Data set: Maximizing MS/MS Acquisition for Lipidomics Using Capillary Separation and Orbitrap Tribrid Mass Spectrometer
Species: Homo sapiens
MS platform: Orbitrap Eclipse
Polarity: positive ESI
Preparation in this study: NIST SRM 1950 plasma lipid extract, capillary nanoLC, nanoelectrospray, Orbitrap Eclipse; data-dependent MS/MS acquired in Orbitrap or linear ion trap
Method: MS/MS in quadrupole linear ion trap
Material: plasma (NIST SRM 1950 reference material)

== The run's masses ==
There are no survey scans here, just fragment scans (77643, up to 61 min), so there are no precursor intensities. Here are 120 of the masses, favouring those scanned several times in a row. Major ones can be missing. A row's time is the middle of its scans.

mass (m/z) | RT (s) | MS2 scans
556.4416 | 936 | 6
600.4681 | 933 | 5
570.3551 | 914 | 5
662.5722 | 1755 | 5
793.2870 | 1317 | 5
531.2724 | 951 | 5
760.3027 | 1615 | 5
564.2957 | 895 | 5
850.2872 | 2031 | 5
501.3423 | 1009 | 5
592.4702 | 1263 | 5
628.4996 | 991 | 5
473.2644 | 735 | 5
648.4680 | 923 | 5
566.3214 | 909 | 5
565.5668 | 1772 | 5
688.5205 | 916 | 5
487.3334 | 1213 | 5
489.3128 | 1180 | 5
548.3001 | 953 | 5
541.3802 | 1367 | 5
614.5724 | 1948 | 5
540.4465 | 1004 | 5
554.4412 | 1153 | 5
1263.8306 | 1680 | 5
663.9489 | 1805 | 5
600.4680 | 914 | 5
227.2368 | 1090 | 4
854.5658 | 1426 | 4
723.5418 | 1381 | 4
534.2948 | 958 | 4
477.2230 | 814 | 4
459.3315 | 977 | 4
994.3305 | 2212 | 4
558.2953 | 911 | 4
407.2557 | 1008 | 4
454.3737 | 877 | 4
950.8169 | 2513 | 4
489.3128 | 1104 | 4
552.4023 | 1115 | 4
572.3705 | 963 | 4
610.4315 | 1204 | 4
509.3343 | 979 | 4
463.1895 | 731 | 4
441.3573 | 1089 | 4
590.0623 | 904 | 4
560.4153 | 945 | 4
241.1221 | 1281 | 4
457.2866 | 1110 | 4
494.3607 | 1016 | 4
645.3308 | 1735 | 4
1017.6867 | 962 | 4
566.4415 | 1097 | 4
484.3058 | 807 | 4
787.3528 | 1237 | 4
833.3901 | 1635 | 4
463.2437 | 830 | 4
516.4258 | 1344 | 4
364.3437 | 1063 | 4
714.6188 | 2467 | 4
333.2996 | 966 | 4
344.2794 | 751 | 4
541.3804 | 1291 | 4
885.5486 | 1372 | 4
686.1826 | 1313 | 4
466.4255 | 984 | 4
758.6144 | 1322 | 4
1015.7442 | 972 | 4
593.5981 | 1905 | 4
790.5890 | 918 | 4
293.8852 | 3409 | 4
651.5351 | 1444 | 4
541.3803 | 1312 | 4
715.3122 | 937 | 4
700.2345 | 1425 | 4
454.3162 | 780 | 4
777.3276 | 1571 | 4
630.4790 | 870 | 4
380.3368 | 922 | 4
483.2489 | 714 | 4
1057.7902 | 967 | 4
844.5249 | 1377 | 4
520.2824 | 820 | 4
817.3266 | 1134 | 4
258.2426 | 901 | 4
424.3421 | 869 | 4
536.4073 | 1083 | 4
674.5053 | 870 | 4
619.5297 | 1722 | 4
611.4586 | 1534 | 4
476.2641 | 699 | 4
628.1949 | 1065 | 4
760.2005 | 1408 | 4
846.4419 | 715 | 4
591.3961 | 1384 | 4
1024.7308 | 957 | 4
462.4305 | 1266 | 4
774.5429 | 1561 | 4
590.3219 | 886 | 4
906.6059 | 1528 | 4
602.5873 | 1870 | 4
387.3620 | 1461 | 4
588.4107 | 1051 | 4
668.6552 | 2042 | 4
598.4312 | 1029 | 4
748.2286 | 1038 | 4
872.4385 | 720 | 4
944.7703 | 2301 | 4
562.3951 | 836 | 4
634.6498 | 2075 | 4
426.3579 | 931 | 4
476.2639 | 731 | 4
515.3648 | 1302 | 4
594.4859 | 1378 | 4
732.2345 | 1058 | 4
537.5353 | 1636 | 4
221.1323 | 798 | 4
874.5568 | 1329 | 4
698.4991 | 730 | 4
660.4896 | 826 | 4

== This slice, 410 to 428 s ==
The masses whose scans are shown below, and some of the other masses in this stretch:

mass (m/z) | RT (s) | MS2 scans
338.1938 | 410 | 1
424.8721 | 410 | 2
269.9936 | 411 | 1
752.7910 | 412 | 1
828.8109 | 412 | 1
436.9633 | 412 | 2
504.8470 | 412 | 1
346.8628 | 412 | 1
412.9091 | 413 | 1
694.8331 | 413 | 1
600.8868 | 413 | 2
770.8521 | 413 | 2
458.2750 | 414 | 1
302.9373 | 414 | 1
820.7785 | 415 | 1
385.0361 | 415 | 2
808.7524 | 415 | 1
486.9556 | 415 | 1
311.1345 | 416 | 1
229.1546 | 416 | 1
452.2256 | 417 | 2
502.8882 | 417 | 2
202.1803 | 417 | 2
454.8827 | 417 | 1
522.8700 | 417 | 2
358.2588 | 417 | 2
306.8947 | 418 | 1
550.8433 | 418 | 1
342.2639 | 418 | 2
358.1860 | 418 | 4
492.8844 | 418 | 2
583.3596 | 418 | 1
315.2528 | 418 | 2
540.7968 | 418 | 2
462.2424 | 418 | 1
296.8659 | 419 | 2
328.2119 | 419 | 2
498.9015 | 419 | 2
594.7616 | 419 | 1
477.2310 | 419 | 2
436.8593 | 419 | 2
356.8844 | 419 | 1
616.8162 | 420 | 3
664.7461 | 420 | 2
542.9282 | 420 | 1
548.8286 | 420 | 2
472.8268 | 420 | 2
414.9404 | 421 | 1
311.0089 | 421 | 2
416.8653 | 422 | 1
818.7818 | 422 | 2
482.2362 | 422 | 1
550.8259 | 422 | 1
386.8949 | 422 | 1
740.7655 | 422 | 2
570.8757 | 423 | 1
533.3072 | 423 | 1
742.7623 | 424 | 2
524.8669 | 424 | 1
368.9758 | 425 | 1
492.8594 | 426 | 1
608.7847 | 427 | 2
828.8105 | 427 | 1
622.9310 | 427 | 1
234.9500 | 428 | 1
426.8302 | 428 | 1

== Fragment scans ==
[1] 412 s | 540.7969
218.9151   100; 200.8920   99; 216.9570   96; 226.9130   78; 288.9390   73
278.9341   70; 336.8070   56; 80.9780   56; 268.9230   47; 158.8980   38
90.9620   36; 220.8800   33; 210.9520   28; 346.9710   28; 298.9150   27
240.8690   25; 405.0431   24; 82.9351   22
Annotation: Reads as inorganic or metal-containing ion. Estimated probability 0.65.

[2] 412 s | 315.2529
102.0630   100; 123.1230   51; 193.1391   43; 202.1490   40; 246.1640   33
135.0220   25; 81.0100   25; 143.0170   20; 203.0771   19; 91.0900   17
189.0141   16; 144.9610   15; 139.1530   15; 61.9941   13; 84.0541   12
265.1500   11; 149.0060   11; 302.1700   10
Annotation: Ion formula probably C18H35O4+. Much of the strong signal is not assigned to this ion.

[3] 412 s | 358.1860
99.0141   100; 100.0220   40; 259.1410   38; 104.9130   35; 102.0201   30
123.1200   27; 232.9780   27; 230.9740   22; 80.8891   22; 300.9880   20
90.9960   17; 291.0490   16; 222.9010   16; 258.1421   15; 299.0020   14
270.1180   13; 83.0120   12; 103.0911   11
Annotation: Ion formula C17H28NO7+; adduct and structure open. This scan alone may not settle the call. Much of the strong signal is not assigned to this ion.

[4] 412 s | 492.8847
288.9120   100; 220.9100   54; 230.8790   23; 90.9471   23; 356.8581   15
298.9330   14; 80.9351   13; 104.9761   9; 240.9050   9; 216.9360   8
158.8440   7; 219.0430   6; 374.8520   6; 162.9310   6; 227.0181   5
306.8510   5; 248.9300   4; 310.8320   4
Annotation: Reads as inorganic or metal-containing ion. Estimated probability 0.65.

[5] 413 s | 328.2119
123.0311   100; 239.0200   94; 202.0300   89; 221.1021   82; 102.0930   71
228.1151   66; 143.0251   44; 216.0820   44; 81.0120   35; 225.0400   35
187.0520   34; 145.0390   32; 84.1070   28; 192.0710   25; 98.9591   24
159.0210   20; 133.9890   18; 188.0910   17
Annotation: Ion formula probably C17H30NO5+. Much of the strong signal is not assigned to this ion.

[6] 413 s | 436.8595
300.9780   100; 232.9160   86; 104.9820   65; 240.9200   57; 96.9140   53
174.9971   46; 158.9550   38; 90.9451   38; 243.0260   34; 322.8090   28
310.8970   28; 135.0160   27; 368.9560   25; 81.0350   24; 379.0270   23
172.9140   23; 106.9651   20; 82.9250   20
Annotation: Reads as inorganic or metal-containing ion. Estimated probability 0.65.

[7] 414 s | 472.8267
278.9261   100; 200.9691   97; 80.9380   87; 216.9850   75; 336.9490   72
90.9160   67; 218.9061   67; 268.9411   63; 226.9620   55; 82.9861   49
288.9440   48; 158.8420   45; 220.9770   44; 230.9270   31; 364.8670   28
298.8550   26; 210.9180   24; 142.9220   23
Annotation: Reads as inorganic or metal-containing ion. Estimated probability 0.65.

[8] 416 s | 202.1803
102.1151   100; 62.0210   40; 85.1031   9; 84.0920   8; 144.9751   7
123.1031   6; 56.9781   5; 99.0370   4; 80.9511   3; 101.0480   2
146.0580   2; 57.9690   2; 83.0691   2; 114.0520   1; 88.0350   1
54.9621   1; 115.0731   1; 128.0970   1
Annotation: Ion formula probably C11H24NO2+. Much of the strong signal is not assigned to this ion.

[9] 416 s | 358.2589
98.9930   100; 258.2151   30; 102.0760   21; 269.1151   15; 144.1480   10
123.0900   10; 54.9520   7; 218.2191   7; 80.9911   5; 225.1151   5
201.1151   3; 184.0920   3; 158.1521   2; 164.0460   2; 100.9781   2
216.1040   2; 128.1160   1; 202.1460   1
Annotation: Ion formula probably C19H36NO5+. This scan alone may not settle the call. Much of the strong signal is not assigned to this ion.

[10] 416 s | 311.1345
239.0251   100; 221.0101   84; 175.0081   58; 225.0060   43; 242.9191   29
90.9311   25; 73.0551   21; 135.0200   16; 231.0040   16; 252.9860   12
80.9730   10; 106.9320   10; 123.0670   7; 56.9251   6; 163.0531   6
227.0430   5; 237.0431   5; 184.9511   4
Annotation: Reads as siloxane background ion. This scan alone may not settle the call. Estimated probability 0.93.

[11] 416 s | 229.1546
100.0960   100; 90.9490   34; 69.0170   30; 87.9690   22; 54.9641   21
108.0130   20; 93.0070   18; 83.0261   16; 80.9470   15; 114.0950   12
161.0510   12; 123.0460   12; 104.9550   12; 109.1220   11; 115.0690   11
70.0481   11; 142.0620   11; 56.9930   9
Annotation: Ion formula probably C11H21N2O3+. This scan alone may not settle the call.

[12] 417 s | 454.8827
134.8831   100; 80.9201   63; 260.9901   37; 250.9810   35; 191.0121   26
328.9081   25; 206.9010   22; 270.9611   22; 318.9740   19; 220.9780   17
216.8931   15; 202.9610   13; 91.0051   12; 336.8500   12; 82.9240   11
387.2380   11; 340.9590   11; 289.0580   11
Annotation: Reads as inorganic or metal-containing ion. Estimated probability 0.65.

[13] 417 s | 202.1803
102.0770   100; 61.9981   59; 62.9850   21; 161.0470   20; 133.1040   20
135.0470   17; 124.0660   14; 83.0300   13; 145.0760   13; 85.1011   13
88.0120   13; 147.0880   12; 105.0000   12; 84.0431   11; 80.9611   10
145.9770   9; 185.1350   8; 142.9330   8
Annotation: Ion formula probably C11H24NO2+. Much of the strong signal is not assigned to this ion.

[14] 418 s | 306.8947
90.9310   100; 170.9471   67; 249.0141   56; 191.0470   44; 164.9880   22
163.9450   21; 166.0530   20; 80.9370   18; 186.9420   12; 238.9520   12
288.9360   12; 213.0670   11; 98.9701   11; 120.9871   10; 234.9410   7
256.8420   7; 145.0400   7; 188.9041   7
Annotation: Reads as inorganic or metal-containing ion. Estimated probability 0.65.

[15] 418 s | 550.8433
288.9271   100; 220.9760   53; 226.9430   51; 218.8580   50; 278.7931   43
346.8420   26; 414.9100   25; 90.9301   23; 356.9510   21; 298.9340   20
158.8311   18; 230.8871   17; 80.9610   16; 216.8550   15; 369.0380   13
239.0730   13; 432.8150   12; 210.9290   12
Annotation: Reads as inorganic or metal-containing ion. Estimated probability 0.65.

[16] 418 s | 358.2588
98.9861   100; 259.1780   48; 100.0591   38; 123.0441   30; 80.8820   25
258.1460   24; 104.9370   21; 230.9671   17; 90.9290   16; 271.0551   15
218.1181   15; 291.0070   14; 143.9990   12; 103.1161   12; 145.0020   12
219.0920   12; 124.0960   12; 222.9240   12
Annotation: Ion formula probably C19H36NO5+. Much of the strong signal is not assigned to this ion.

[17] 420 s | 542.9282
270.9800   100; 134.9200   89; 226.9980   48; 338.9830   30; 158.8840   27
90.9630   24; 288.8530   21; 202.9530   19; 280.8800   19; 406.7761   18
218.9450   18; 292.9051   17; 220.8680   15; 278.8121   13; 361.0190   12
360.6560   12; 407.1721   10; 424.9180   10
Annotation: Reads as inorganic or metal-containing ion. Estimated probability 0.65.

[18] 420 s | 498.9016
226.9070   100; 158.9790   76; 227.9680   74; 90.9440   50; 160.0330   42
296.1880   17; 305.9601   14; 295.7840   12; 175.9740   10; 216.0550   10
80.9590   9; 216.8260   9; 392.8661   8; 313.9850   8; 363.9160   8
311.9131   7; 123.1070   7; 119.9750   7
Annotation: Reads as salt cluster ion. Estimated probability 0.65.

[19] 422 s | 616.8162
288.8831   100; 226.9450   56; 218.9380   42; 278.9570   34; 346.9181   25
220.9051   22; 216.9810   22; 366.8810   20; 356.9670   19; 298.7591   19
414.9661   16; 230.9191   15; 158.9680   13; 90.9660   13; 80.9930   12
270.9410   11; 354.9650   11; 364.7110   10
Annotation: Reads as inorganic or metal-containing ion. Estimated probability 0.65.

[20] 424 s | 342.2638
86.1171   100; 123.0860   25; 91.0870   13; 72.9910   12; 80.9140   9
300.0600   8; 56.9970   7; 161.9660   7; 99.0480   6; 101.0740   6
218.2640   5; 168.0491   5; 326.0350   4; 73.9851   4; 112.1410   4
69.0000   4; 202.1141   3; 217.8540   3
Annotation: Ion formula C19H36NO4+; adduct and structure open. This scan alone may not settle the call. Much of the strong signal is not assigned to this ion.

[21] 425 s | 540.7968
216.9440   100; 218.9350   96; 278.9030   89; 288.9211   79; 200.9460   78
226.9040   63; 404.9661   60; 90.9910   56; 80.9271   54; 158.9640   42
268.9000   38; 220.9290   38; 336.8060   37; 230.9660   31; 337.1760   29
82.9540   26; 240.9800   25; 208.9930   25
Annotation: Reads as inorganic or metal-containing ion. Estimated probability 0.65.

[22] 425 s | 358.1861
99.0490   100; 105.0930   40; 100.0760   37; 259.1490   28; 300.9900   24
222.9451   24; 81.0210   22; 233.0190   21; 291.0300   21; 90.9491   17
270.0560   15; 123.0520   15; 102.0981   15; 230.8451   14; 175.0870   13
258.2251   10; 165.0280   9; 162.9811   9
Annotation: Ion formula C17H28NO7+; adduct and structure open. This scan alone may not settle the call. Much of the strong signal is not assigned to this ion.

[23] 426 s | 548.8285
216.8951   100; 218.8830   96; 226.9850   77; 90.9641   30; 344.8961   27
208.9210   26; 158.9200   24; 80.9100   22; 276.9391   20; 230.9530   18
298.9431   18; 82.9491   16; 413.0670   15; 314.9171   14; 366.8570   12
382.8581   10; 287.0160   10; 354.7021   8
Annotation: Reads as inorganic or metal-containing ion. Estimated probability 0.65.

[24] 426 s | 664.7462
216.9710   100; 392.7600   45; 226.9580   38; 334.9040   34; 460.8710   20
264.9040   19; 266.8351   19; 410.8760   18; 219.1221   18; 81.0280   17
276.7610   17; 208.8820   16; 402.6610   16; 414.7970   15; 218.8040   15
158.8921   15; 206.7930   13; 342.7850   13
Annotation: Reads as inorganic or metal-containing ion. Estimated probability 0.65.

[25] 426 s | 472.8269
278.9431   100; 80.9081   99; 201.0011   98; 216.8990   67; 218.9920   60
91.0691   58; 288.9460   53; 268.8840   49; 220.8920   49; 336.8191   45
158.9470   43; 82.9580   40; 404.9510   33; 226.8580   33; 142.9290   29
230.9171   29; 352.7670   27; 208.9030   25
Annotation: Reads as inorganic or metal-containing ion. Estimated probability 0.65.

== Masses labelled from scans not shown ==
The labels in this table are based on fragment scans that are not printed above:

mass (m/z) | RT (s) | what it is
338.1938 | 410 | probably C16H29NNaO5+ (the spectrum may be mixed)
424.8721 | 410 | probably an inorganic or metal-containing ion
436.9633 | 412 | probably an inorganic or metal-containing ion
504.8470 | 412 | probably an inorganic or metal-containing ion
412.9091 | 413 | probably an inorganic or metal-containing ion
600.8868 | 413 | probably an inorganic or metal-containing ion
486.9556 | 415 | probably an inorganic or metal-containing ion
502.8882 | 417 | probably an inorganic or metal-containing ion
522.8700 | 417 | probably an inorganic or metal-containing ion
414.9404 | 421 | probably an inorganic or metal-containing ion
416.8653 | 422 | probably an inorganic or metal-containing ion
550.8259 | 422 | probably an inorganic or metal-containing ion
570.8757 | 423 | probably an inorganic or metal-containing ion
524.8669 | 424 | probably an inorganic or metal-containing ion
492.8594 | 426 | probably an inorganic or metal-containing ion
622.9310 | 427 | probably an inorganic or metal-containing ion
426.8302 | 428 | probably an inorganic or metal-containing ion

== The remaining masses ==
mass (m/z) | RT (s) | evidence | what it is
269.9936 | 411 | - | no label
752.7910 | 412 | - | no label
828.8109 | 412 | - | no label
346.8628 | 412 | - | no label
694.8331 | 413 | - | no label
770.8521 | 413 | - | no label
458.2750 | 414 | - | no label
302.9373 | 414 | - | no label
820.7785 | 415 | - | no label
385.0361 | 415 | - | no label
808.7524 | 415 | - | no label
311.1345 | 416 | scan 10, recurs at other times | probably a siloxane background ion (perhaps background, or a peak's tail)
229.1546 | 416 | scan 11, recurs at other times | tentatively C11H21N2O3+ (perhaps background, or a peak's tail)
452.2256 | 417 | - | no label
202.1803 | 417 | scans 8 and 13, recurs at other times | tentatively C11H24NO2+ (the spectrum may be mixed) (perhaps background, or a peak's tail)
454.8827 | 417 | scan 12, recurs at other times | probably an inorganic or metal-containing ion (perhaps background, or a peak's tail)
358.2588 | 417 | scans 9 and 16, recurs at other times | tentatively C19H36NO5+ (the spectrum may be mixed) (perhaps background, or a peak's tail)
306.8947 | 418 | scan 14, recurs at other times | probably an inorganic or metal-containing ion (perhaps background, or a peak's tail)
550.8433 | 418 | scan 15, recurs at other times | probably an inorganic or metal-containing ion (perhaps background, or a peak's tail)
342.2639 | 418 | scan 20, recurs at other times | probably C19H36NO4+ (the spectrum may be mixed) (perhaps background, or a peak's tail)
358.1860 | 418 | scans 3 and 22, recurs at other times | probably C17H28NO7+ (the spectrum may be mixed) (perhaps background, or a peak's tail)
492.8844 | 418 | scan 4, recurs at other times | probably an inorganic or metal-containing ion (perhaps background, or a peak's tail)
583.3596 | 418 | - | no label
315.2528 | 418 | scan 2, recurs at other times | tentatively C18H35O4+ (the spectrum may be mixed) (perhaps background, or a peak's tail)
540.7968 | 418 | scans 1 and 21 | probably an inorganic or metal-containing ion
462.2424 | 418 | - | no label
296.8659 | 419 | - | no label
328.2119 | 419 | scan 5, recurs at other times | tentatively C17H30NO5+ (the spectrum may be mixed) (perhaps background, or a peak's tail)
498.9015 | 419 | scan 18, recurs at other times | probably a salt cluster ion (perhaps background, or a peak's tail)
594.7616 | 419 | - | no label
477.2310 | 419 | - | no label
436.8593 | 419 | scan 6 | probably an inorganic or metal-containing ion
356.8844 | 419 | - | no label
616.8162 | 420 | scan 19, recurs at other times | probably an inorganic or metal-containing ion (perhaps background, or a peak's tail)
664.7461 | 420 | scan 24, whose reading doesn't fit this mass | no label
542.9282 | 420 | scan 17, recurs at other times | probably an inorganic or metal-containing ion (perhaps background, or a peak's tail)
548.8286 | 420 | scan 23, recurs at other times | probably an inorganic or metal-containing ion (perhaps background, or a peak's tail)
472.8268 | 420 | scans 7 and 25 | probably an inorganic or metal-containing ion
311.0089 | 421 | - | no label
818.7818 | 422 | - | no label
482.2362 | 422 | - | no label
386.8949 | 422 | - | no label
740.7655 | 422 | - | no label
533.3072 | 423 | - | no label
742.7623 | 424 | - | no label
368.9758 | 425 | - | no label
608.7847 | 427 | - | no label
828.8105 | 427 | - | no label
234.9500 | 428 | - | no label